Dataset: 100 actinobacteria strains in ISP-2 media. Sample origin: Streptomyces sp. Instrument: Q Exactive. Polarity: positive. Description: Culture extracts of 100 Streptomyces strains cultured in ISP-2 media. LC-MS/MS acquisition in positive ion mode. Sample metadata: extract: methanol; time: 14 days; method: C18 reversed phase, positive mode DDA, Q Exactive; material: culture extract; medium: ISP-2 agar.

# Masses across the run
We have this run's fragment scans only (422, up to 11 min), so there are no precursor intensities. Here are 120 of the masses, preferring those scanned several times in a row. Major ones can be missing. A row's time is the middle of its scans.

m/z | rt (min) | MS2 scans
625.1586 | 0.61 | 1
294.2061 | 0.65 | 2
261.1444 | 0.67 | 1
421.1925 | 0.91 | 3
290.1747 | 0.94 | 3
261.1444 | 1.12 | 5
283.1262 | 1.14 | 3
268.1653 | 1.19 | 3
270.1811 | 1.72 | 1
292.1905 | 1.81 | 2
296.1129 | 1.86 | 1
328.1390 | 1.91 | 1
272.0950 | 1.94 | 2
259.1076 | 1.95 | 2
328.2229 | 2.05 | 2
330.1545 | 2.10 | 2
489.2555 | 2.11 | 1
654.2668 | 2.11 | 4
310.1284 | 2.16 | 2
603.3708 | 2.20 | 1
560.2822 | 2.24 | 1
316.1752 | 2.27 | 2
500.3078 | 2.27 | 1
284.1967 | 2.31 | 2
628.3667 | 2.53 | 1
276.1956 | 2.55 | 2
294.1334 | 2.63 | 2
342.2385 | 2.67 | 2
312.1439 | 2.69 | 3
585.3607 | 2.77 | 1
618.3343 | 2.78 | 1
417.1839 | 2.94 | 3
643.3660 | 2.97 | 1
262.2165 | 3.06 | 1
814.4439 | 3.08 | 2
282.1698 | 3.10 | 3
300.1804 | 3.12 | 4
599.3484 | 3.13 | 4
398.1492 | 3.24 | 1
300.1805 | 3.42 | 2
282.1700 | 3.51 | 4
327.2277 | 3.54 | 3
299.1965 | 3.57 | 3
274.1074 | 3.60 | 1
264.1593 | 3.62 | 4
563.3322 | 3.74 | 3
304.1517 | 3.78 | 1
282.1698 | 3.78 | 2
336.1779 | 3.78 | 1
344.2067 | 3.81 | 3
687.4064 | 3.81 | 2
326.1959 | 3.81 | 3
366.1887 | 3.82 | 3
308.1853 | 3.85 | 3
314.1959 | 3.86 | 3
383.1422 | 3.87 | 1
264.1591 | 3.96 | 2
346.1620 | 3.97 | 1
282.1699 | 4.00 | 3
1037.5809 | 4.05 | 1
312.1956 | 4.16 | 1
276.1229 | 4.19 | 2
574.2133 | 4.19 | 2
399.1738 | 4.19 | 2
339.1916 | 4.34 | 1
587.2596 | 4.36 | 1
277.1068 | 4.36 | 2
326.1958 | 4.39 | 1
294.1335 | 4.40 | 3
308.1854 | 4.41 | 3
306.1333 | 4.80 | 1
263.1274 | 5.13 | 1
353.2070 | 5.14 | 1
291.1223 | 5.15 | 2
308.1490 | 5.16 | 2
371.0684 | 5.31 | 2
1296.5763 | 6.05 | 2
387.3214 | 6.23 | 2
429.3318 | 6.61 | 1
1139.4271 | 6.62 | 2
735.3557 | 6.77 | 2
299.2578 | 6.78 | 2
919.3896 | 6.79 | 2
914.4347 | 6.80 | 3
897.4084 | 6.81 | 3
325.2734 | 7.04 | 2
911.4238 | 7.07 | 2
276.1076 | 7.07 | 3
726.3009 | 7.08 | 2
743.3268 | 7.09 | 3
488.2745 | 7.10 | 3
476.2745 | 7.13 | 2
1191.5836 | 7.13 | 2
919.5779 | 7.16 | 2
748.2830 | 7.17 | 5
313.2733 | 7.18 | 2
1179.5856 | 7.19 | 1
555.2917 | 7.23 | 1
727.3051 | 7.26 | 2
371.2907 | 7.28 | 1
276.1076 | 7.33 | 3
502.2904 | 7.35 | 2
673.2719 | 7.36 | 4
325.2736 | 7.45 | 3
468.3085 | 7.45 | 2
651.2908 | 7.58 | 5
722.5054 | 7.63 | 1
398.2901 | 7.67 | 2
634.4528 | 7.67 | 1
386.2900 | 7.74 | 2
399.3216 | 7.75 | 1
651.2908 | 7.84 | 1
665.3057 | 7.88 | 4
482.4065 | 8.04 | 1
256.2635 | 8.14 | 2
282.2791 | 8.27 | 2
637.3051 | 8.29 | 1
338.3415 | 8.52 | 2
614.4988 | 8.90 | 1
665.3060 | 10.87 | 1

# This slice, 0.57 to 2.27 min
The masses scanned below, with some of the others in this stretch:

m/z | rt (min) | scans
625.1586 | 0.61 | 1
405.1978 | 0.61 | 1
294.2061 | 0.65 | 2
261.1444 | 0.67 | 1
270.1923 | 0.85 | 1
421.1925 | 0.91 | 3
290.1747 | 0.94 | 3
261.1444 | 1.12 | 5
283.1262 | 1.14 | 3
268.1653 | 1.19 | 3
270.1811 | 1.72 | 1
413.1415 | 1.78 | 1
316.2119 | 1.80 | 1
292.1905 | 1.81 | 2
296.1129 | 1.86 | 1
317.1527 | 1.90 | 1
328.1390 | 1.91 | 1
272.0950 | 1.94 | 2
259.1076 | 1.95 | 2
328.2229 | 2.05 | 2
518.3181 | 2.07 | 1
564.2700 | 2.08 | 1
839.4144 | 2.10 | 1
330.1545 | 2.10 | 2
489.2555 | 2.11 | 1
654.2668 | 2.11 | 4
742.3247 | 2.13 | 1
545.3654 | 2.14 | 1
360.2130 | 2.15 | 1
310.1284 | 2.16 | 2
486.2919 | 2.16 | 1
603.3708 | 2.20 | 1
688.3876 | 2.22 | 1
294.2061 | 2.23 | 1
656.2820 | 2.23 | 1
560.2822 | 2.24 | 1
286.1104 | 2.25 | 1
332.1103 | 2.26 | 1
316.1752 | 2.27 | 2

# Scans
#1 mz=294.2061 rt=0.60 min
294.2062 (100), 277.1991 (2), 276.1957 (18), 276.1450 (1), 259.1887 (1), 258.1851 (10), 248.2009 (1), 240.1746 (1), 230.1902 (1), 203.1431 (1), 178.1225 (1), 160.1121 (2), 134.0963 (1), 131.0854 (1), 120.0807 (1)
Ion C17H28NO3+, likely [M+H]+ of C17H27NO3; structure open. Confidence 0.96.
Candidates for C17H27NO3 [M+H]+, with the chance of each:
- CC1CC(O)C23CCCN4CC(O)CC2(C4)C(=O)CC3C1 (in silico) (0.12)
- not listed (0.88)
Peaks:
- 294.2062: precursor
- 276.1957: C17H26NO2+
- 258.1851: C17H24NO+
- 248.2009: C16H26NO+
- 230.1902: C16H24N+
- 178.1225: C11H16NO+
- 160.1121: C11H14N+
- 120.0807: C8H10N+

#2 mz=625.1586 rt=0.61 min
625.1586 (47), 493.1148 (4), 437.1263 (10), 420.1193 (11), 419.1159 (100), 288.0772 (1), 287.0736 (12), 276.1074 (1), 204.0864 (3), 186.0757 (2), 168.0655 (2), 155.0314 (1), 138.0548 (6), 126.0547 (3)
Ion C22H34NaO19+, likely [M+Na]+ of C22H34O19; structure open. Confidence 0.79. Class: Organooxygen compounds.
Candidates for C22H34O19 [M+Na]+, with the chance of each:
- Ribocitrin, O=C(O)CCC(CC(=O)O)(OC1OC(CO)C(OC2OC(CO)C(O)C2OC2OC(CO)C(O)C2O)C1O)C(=O)O (0.46)
- O=C(O)CCC(CC(=O)O)(OC1OC(CO)C(OC2OC(CO)C(O)C2O)C1OC1OC(CO)C(O)C1O)C(=O)O (0.18)
- not listed (0.36)
Peaks:
- 625.1586: precursor
- 437.1263: C15H26NaO13+
- 419.1159: C15H24NaO12+
- 287.0736: C10H16NaO8+

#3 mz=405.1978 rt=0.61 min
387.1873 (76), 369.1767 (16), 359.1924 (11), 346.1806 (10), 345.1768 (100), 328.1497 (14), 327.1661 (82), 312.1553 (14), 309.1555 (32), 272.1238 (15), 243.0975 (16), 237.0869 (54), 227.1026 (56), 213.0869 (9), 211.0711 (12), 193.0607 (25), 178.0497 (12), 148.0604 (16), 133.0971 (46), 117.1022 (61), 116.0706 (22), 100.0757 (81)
Ion C16H29N4O8+, likely [M+H]+ of C16H28N4O8; structure open. Confidence 0.98. Class: Fatty Acyls.
Candidates for C16H28N4O8 [M+H]+, with the chance of each:
- CC(=O)NCCCNC(=O)CC(O)(CC(=O)NCCCN(O)C(C)=O)C(=O)O (0.47)
- not listed (0.53)
Peaks:
- 387.1873: C16H27N4O7+
- 369.1767: C16H25N4O6+
- 359.1924: C15H27N4O6+
- 345.1768: C14H25N4O6+
- 328.1497: C14H22N3O6+
- 327.1661: C14H23N4O5+
- 312.1553: C14H22N3O5+
- 272.1238: C11H18N3O5+
- 243.0975: C10H15N2O5+
- 227.1026: C10H15N2O4+
- 213.0869: C9H13N2O4+
- 211.0711: C9H11N2O4+
- 193.0607: C9H9N2O3+
- 178.0497: C9H8NO3+
- 148.0604: C5H10NO4+
- 133.0971: C5H13N2O2+
- 117.1022: C5H13N2O+
- 116.0706: C5H10NO2+
- 100.0757: C5H10NO+

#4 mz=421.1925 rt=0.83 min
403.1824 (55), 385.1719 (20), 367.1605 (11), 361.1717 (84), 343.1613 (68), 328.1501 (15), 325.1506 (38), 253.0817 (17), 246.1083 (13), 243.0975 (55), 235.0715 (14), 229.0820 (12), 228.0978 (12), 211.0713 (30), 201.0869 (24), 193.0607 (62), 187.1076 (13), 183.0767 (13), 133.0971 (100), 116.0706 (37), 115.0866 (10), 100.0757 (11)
[M+H]+ of C16H28N4O9. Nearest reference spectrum Schizokinen, C(CCNC(=O)CC(O)(CC(=O)NCCCN(O)C(C)=O)C(=O)O)N(O)C(C)=O; the fit is partial, so an isomer is as likely. Compound class: Lipids and lipid-like molecules > Fatty Acyls.
Peaks:
- 403.1824: C16H27N4O8+
- 361.1717: C14H25N4O7+
- 343.1613: C14H23N4O6+
- 328.1501: C14H22N3O6+
- 325.1506: C14H21N4O5+
- 246.1083: C9H16N3O5+
- 243.0975: C10H15N2O5+
- 229.0820: C9H13N2O5+
- 228.0978: C9H14N3O4+
- 211.0713: C9H11N2O4+
- 201.0869: C8H13N2O4+
- 193.0607: C9H9N2O3+
- 183.0767: C8H11N2O3+
- 133.0971: C5H13N2O2+
- 116.0706: C5H10NO2+
- 115.0866: C5H11N2O+
- 100.0757: C5H10NO+

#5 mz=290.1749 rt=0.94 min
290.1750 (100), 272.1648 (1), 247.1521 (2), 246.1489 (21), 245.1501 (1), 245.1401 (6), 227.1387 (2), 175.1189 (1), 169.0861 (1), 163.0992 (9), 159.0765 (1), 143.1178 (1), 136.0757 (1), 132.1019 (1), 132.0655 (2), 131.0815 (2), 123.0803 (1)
Tentative composition C17H24NO3+. Confidence 0.89.
Peaks:
- 290.1750: precursor
- 246.1489: C15H20NO2+
- 245.1401: C15H19NO2+•
- 169.0861: C9H13O3+
- 163.0992: C10H13NO+•
- 132.1019: C6H14NO2+
- 132.0655: C5H10NO3+

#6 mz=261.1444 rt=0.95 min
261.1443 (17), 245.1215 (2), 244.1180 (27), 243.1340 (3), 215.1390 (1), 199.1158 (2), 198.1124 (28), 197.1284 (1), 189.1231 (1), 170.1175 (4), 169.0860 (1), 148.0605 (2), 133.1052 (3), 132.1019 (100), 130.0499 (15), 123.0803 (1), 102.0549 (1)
Tentatively gamma-Glutamylleucine, CC(C)CC(NC(=O)CCC(N)C(=O)O)C(=O)O or a related isomer (C11H20N2O5, [M+H]+). Confidence 0.67. Class: Carboxylic acids and derivatives.
Peaks:
- 261.1443: precursor
- 244.1180: C11H18NO5+
- 198.1124: C10H16NO3+
- 132.1019: C6H14NO2+
- 130.0499: C5H8NO3+

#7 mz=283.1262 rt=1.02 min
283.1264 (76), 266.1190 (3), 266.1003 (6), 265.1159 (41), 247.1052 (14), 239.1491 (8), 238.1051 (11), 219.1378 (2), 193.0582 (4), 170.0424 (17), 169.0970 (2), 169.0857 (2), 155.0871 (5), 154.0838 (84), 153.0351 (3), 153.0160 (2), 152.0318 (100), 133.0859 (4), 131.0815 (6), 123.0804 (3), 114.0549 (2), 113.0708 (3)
Comes out with scan 6, and the two masses fit one molecule, C11H20N2O5, as [M+H]+ there and [M+Na]+ here. Tentatively gamma-Glutamylleucine, CC(C)CC(NC(=O)CCC(N)C(=O)O)C(=O)O or a related isomer (C11H20N2O5, [M+Na]+). Confidence 0.53. Class: Carboxylic acids and derivatives.
Candidates for C11H20N2O5 [M+Na]+, with the chance of each:
- gamma-Glutamylleucine, CC(C)CC(NC(=O)CCC(N)C(=O)O)C(=O)O (0.15)
- gamma-Glu-Ile, CCC(C)C(NC(=O)CCC(N)C(=O)O)C(=O)O (0.05)
- not listed (0.80)
Peaks:
- 283.1264: precursor
- 266.1003: C11H17NNaO5+
- 265.1159: C11H18N2NaO4+
- 238.1051: C10H17NNaO4+
- 170.0424: C5H9NNaO4+
- 154.0838: C6H13NNaO2+
- 152.0318: C5H7NNaO3+
- 133.0859: C6H13O3+
- 131.0815: C5H11N2O2+

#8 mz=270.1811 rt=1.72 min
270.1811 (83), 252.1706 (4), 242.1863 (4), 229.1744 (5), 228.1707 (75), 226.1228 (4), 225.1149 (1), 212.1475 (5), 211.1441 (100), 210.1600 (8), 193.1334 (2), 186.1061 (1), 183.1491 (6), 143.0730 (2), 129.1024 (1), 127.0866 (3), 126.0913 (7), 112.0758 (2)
Ion C13H24N3O3+, likely [M+H]+ of C13H23N3O3; structure open. Confidence 0.87. Class: Carboxylic acids and derivatives.
Candidates for C13H23N3O3 [M+H]+, with the chance of each:
- CC(=O)NCCCCC1NC(=O)C(C(C)C)NC1=O (in silico) (0.16)
- not listed (0.84)
Peaks:
- 270.1811: precursor
- 228.1707: C11H22N3O2+
- 211.1441: C11H19N2O2+
- 210.1600: C11H20N3O+
- 183.1491: C10H19N2O+
- 126.0913: C7H12NO+

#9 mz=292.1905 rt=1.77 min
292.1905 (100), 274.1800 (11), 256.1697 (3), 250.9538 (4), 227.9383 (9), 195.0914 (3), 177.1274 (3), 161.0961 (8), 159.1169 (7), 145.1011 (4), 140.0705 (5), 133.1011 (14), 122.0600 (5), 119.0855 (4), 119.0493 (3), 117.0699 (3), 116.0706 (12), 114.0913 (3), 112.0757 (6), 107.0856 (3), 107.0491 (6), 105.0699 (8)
Ion C17H26NO3+, likely [M+H]+ of C17H25NO3; structure open. Confidence 0.82.
Peaks:
- 292.1905: precursor
- 274.1800: C17H24NO2+
- 256.1697: C17H22NO+
- 177.1274: C12H17O+
- 161.0961: C11H13O+
- 159.1169: C12H15+
- 145.1011: C11H13+
- 140.0705: C7H10NO2+
- 133.1011: C10H13+
- 122.0600: C7H8NO+
- 119.0855: C9H11+
- 119.0493: C8H7O+
- 117.0699: C9H9+
- 116.0706: C5H10NO2+
- 114.0913: C6H12NO+
- 112.0757: C6H10NO+
- 107.0856: C8H11+
- 107.0491: C7H7O+
- 105.0699: C8H9+

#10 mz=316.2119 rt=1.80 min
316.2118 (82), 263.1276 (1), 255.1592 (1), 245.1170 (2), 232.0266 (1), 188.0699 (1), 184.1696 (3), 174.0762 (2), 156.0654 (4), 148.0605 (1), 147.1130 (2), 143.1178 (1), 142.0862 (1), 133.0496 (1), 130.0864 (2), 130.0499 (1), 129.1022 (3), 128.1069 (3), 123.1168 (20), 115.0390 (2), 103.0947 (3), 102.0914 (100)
Ion C16H30NO5+, likely [M+H]+ of C16H29NO5; structure open. Confidence 0.89. Class: Fatty Acyls.
Candidates for C16H29NO5 [M+H]+, with the chance of each:
- COC(=O)CCC(=O)OCCN1C(C)(C)CC(O)CC1(C)C (0.11)
- CC1(C)CC(OC(=O)CCCC(=O)O)CC(C)(C)N1CCO (in silico) (0.03)
- COC(=O)CCC(=O)OC1CC(C)(C)N(CCO)C(C)(C)C1 (in silico) (0.03)
- not listed (0.83)
Peaks:
- 316.2118: precursor
- 123.1168: C9H15+
- 102.0914: C5H12NO+

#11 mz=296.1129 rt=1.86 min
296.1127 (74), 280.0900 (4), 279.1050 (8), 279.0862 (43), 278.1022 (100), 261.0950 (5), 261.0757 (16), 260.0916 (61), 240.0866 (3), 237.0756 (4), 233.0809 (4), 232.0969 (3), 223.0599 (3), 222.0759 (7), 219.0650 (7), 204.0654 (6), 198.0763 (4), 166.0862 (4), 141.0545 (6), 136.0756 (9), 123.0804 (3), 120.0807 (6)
Composition C14H18NO6+; not identified further. Confidence 1.00.
Peaks:
- 296.1127: precursor
- 279.0862: C14H15O6+
- 278.1022: C14H16NO5+
- 261.0757: C14H13O5+
- 260.0916: C14H14NO4+
- 237.0756: C12H13O5+
- 222.0759: C11H12NO4+
- 219.0650: C12H11O4+
- 204.0654: C11H10NO3+
- 141.0545: C7H9O3+
- 136.0756: C8H10NO+
- 120.0807: C8H10N+

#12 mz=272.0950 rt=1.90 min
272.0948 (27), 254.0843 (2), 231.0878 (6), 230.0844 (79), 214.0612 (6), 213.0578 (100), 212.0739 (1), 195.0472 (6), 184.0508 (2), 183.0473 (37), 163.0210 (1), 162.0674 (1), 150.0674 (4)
Composition C12H18NO4S+; not identified further. Confidence 0.99.
Peaks:
- 272.0948: precursor
- 230.0844: C10H16NO3S+
- 213.0578: C10H13O3S+
- 195.0472: C10H11O2S+
- 183.0473: C9H11O2S+

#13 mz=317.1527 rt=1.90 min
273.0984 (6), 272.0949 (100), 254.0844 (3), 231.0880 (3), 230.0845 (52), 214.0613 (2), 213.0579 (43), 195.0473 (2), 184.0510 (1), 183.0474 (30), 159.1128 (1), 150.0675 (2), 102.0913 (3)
Tentative composition C14H25N2O4S+. Confidence 0.51.
Peaks:
- 272.0949: C12H18NO4S+
- 230.0845: C10H16NO3S+
- 213.0579: C10H13O3S+
- 183.0474: C9H11O2S+

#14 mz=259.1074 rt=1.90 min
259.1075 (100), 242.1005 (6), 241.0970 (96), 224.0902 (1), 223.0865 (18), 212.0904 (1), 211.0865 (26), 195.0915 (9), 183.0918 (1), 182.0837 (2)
Ion C14H15N2O3+, likely [M+H]+ of C14H14N2O3; structure open. Confidence 1.00. Class: Harmala alkaloids.
Peaks:
- 259.1075: precursor
- 241.0970: C14H13N2O2+
- 223.0865: C14H11N2O+
- 211.0865: C13H11N2O+
- 195.0915: C13H11N2+

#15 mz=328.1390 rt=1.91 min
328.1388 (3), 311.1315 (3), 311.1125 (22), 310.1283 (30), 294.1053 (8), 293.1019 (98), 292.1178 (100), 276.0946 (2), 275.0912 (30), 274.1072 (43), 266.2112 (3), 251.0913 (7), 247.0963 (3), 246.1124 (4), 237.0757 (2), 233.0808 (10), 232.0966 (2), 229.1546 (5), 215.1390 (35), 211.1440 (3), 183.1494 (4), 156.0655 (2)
Composition C15H22NO7+; not identified further. Confidence 1.00.
Peaks:
- 328.1388: precursor
- 311.1125: C15H19O7+
- 310.1283: C15H20NO6+
- 293.1019: C15H17O6+
- 292.1178: C15H18NO5+
- 275.0912: C15H15O5+
- 274.1072: C15H16NO4+
- 251.0913: C13H15O5+
- 233.0808: C13H13O4+

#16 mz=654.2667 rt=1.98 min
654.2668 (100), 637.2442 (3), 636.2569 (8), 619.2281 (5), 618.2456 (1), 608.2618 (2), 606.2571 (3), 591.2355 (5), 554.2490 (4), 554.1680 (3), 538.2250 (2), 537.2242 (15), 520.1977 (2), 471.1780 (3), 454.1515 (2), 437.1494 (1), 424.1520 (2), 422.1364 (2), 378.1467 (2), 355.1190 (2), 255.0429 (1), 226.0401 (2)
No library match. Formula candidates: C34H44N3O6S2+, score 0.19. Mass differences fit H2O to 636.2569, H2O + NH3 to 619.2281, CH2O2 to 608.2618.

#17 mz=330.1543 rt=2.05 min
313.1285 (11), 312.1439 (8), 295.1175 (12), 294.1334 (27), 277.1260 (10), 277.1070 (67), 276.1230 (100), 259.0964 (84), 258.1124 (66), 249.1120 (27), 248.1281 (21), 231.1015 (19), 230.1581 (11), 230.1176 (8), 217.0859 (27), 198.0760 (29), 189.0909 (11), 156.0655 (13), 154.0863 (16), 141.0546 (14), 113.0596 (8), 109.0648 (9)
Composition C15H24NO7+; not identified further. Confidence 1.00.
Peaks:
- 313.1285: C15H21O7+
- 312.1439: C15H22NO6+
- 295.1175: C15H19O6+
- 294.1334: C15H20NO5+
- 277.1070: C15H17O5+
- 276.1230: C15H18NO4+
- 259.0964: C15H15O4+
- 258.1124: C15H16NO3+
- 249.1120: C14H17O4+
- 248.1281: C14H18NO3+
- 231.1015: C14H15O3+
- 230.1176: C14H16NO2+
- 217.0859: C13H13O3+
- 198.0760: C9H12NO4+
- 189.0909: C12H13O2+
- 156.0655: C7H10NO3+
- 154.0863: C8H12NO2+
- 141.0546: C7H9O3+
- 113.0596: C6H9O2+
- 109.0648: C7H9O+

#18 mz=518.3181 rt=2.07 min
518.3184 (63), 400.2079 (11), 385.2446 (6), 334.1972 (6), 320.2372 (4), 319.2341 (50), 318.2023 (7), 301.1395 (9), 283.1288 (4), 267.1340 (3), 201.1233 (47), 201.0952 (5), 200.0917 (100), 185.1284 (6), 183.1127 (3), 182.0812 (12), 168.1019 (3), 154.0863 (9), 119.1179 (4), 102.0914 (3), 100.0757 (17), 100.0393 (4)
Ion C23H44N5O8+, likely [M+H]+ of C23H43N5O8; structure open. Confidence 0.99.
Candidates for C23H43N5O8 [M+H]+, with the chance of each:
- NCCCCCN(O)C(=O)CCC(=O)NCCCCCN(O)C(=O)CCC(=O)NCCCCC(=O)O (in silico) (0.09)
- CC(C)C(NC(=O)CCC(=O)N(O)CCCCCNC(=O)CCC(=O)N(O)CCCCCN)C(=O)O (in silico) (0.08)
- not listed (0.83)
Peaks:
- 518.3184: precursor
- 400.2079: C18H30N3O7+
- 385.2446: C18H33N4O5+
- 334.1972: C14H28N3O6+
- 319.2341: C14H31N4O4+
- 318.2023: C14H28N3O5+
- 301.1395: C13H21N2O6+
- 201.1233: C9H17N2O3+
- 200.0917: C9H14NO4+
- 185.1284: C9H17N2O2+
- 182.0812: C9H12NO3+
- 154.0863: C8H12NO2+
- 100.0757: C5H10NO+

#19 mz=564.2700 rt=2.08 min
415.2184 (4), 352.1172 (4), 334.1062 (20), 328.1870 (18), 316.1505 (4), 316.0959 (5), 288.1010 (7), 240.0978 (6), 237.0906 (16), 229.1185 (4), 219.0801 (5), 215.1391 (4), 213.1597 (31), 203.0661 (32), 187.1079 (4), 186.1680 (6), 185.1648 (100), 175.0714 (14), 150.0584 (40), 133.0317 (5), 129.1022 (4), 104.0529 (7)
Tentative composition C23H42N5O9S+. Confidence 0.80.
Candidates for C23H41N5O9S [M+H]+, with the chance of each:
- CCC(C)C(N)C(=O)NC(C(=O)NC(CC(=O)O)C(=O)NC(CO)C(=O)NC(CCSC)C(=O)O)C(C)C (in silico) (0.09)
- CSCCC(NC(=O)C(NC(=O)C(N)CC(C)C)C(C)C)C(=O)NC(CC(=O)O)C(=O)NC(CO)C(=O)O (in silico) (0.04)
- not listed (0.87)
Peaks:
- 415.2184: C18H31N4O7+
- 334.1062: C12H20N3O6S+
- 328.1870: C15H26N3O5+
- 316.0959: C12H18N3O5S+
- 240.0978: C10H14N3O4+
- 213.1597: C11H21N2O2+
- 203.0661: C7H11N2O5+
- 185.1648: C10H21N2O+
- 175.0714: C6H11N2O4+
- 150.0584: C5H12NO2S+
- 133.0317: C5H9O2S+
- 129.1022: C6H13N2O+
- 104.0529: C4H10NS+

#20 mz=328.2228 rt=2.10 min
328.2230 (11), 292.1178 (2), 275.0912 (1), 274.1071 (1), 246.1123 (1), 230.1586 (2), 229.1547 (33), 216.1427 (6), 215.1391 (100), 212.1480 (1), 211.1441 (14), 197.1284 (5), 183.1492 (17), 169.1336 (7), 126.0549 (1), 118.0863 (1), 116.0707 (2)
Ion C16H30N3O4+, likely [M+H]+ of C16H29N3O4; structure open. Confidence 1.00.
Candidates for C16H29N3O4 [M+H]+, with the chance of each:
- Ile-Pro-Val, CCC(C)C(N)C(=O)N1CCCC1C(=O)NC(C(=O)O)C(C)C (0.28)
- Leu-Pro-Val, CC(C)CC(N)C(=O)N1CCCC1C(=O)NC(C(=O)O)C(C)C (0.14)
- Diprotin B, CC(C)CC(NC(=O)C1CCCN1C(=O)C(N)C(C)C)C(=O)O (0.08)
- CCC(C)C(NC(=O)C1CCCN1C(=O)C(N)C(C)C)C(=O)O (0.06)
- not listed (0.44)
Peaks:
- 328.2230: precursor
- 229.1547: C11H21N2O3+
- 215.1391: C10H19N2O3+
- 211.1441: C11H19N2O2+
- 197.1284: C10H17N2O2+
- 183.1492: C10H19N2O+
- 169.1336: C9H17N2O+

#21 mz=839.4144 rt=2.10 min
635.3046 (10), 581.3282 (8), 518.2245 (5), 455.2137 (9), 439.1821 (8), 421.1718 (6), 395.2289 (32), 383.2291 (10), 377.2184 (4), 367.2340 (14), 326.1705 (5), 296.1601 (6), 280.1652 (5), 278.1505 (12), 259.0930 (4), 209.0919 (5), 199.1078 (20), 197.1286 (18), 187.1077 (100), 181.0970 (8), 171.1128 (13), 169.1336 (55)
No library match. Formula: undetermined. Small ions: 171.1128 C8H15N2O2+, 169.1336 C9H17N2O+.

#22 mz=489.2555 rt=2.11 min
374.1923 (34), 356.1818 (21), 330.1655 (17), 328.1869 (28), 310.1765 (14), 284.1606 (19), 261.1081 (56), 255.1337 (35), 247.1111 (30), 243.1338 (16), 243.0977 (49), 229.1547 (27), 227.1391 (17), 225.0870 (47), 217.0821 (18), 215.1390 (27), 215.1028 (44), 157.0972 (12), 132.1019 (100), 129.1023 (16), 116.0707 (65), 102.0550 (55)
Ion C21H37N4O9+, likely [M+H]+ of C21H36N4O9; structure open. Confidence 0.95.
Peaks:
- 374.1923: C16H28N3O7+
- 356.1818: C16H26N3O6+
- 330.1655: C14H24N3O6+
- 328.1869: C15H26N3O5+
- 310.1765: C15H24N3O4+
- 284.1606: C13H22N3O4+
- 261.1081: C10H17N2O6+
- 255.1337: C12H19N2O4+
- 247.1111: C18H15O+
- 243.1338: C11H19N2O4+
- 243.0977: C10H15N2O5+
- 229.1547: C11H21N2O3+
- 227.1391: C11H19N2O3+
- 225.0870: C10H13N2O4+
- 217.0821: C8H13N2O5+
- 215.1390: C10H19N2O3+
- 215.1028: C9H15N2O4+
- 157.0972: C7H13N2O2+
- 132.1019: C6H14NO2+
- 129.1023: C6H13N2O+
- 116.0707: C5H10NO2+
- 102.0550: C4H8NO2+

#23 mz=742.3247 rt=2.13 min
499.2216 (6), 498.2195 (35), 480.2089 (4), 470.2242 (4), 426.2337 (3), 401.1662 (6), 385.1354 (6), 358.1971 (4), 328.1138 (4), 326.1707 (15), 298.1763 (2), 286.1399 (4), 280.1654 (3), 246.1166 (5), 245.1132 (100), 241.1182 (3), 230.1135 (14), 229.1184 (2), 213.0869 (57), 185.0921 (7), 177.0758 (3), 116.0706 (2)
Tentative composition C31H48N7O14+. This ion alone may not settle the call. Confidence 0.56.
Peaks:
- 326.1707: C15H24N3O5+
- 286.1399: C12H20N3O5+
- 245.1132: C10H17N2O5+
- 230.1135: C9H16N3O4+
- 213.0869: C9H13N2O4+
- 185.0921: C8H13N2O3+

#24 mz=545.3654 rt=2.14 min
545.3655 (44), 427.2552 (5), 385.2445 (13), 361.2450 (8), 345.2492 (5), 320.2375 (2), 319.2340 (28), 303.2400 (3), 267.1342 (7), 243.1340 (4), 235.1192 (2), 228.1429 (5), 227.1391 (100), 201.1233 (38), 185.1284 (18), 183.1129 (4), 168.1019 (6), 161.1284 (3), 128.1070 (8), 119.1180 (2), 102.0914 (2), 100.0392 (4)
Ion C25H49N6O7+, likely [M+H]+ of C25H48N6O7; structure open. Confidence 0.96. Class: Fatty Acyls.
Candidates for C25H48N6O7 [M+H]+, with the chance of each:
- CC(=O)N(O)CCCCCNC(=O)CCC(=O)N(O)CCCCCNC(=O)CCC(=O)NCCCCCN (0.15)
- CC(=O)NCCCCCNC(=O)CCC(=O)N(O)CCCCCNC(=O)CCC(=O)N(O)CCCCCN (0.08)
- CC(=O)N(O)CCCCCNC(=O)CCC(=O)NCCCCCNC(=O)CCC(=O)N(O)CCCCCN (0.05)
- not listed (0.72)
Peaks:
- 545.3655: precursor
- 427.2552: C20H35N4O6+
- 385.2445: C18H33N4O5+
- 361.2450: C16H33N4O5+
- 345.2492: C16H33N4O4+
- 319.2340: C14H31N4O4+
- 227.1391: C11H19N2O3+
- 201.1233: C9H17N2O3+
- 185.1284: C9H17N2O2+
- 183.1129: C9H15N2O2+
- 168.1019: C9H14NO2+
- 128.1070: C7H14NO+

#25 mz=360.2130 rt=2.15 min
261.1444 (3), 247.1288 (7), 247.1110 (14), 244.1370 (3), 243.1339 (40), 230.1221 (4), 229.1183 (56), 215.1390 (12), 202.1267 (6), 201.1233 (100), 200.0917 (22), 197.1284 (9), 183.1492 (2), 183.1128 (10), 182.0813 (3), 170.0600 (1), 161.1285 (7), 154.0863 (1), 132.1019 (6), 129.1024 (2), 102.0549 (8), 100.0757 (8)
Ion C16H30N3O6+, likely [M+H]+ of C16H29N3O6; structure open. Confidence 0.96.
Peaks:
- 247.1288: C10H19N2O5+
- 243.1339: C11H19N2O4+
- 229.1183: C10H17N2O4+
- 215.1390: C10H19N2O3+
- 201.1233: C9H17N2O3+
- 200.0917: C9H14NO4+
- 197.1284: C10H17N2O2+
- 183.1128: C9H15N2O2+
- 161.1285: C7H17N2O2+
- 132.1019: C6H14NO2+
- 102.0549: C4H8NO2+
- 100.0757: C5H10NO+

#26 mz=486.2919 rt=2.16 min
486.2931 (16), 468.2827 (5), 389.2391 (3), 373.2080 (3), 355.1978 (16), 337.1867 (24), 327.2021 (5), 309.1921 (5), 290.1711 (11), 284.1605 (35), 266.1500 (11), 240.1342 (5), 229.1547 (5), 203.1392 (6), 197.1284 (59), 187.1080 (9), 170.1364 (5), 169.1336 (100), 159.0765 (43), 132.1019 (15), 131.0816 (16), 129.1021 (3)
Ion C22H40N5O7+, likely [M+H]+ of C22H39N5O7; structure open. Confidence 0.99. Class: Polypeptides.
Candidates for C22H39N5O7 [M+H]+, with the chance of each:
- CC(C)CC(NC(=O)C(C)NC(=O)C(CO)NC(=O)C(NC(=O)C1CCCN1)C(C)C)C(=O)O (in silico) (0.13)
- CCC(C)C(NC(=O)C(C)NC(=O)C(CO)NC(=O)C(NC(=O)C1CCCN1)C(C)C)C(=O)O (in silico) (0.05)
- not listed (0.82)
Peaks:
- 486.2931: precursor
- 468.2827: C22H38N5O6+
- 355.1978: C16H27N4O5+
- 337.1867: C16H25N4O4+
- 327.2021: C15H27N4O4+
- 309.1921: C15H25N4O3+
- 290.1711: C12H24N3O5+
- 284.1605: C13H22N3O4+
- 266.1500: C13H20N3O3+
- 240.1342: C11H18N3O3+
- 229.1547: C11H21N2O3+
- 203.1392: C9H19N2O3+
- 197.1284: C10H17N2O2+
- 187.1080: C8H15N2O3+
- 169.1336: C9H17N2O+
- 159.0765: C6H11N2O3+
- 132.1019: C6H14NO2+
- 131.0816: C5H11N2O2+

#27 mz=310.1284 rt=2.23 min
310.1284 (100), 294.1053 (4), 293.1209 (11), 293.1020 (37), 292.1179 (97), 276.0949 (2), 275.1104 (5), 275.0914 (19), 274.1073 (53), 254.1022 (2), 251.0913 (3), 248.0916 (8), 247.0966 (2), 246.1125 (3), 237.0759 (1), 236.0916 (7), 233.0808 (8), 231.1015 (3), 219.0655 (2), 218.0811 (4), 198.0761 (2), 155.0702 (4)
Composition C15H20NO6+; not identified further. Confidence 1.00.
Peaks:
- 310.1284: precursor
- 293.1020: C15H17O6+
- 292.1179: C15H18NO5+
- 275.0914: C15H15O5+
- 274.1073: C15H16NO4+
- 248.0916: C13H14NO4+
- 236.0916: C12H14NO4+
- 233.0808: C13H13O4+
- 218.0811: C12H12NO3+

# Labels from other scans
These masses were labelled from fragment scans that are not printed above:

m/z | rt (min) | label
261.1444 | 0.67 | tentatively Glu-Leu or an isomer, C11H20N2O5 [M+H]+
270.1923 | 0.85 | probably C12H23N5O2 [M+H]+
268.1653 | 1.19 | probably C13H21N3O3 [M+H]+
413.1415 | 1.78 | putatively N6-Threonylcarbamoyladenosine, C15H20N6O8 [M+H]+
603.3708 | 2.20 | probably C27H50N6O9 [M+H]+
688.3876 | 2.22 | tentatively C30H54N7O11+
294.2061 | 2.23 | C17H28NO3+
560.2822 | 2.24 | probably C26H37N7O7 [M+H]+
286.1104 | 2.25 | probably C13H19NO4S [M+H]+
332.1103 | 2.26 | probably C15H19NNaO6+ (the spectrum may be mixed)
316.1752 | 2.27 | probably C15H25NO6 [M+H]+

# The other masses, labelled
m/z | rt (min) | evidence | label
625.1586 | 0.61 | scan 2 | probably C22H34O19 [M+Na]+
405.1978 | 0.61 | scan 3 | probably C16H28N4O8 [M+H]+
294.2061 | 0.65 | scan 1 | probably C17H27NO3 [M+H]+
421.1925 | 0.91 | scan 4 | tentatively Schizokinen or an isomer, C16H28N4O9 [M+H]+
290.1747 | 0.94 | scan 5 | tentatively C17H24NO3+
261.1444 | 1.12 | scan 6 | tentatively gamma-Glutamylleucine or an isomer, C11H20N2O5 [M+H]+
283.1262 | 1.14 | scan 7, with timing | probably [M+Na]+ of the molecule that gives 261.1444 (tentatively gamma-Glutamylleucine or an isomer)
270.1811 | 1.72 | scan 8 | probably C13H23N3O3 [M+H]+
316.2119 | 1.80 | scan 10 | probably C16H29NO5 [M+H]+
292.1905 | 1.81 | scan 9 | probably C17H25NO3 [M+H]+
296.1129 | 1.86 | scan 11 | C14H18NO6+
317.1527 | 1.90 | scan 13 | tentatively C14H25N2O4S+
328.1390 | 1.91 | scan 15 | C15H22NO7+
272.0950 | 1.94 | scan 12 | C12H18NO4S+
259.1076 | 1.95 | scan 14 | probably C14H14N2O3 [M+H]+
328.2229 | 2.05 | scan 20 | probably C16H29N3O4 [M+H]+
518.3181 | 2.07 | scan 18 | probably C23H43N5O8 [M+H]+
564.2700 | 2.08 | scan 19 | tentatively C23H42N5O9S+
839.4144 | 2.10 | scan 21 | unassigned
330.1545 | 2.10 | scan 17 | C15H24NO7+
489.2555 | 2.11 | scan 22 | probably C21H36N4O9 [M+H]+
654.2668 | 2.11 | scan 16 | unassigned
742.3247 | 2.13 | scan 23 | tentatively C31H48N7O14+
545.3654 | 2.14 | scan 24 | probably C25H48N6O7 [M+H]+
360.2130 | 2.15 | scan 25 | probably C16H29N3O6 [M+H]+
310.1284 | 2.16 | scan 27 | C15H20NO6+
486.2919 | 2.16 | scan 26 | probably C22H39N5O7 [M+H]+
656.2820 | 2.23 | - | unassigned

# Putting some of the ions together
- At 1.12 min, 2 masses probably come from one molecule, tentatively gamma-Glutamylleucine or an isomer (C11H20N2O5): 261.1444 [M+H]+ and 283.1262 [M+Na]+.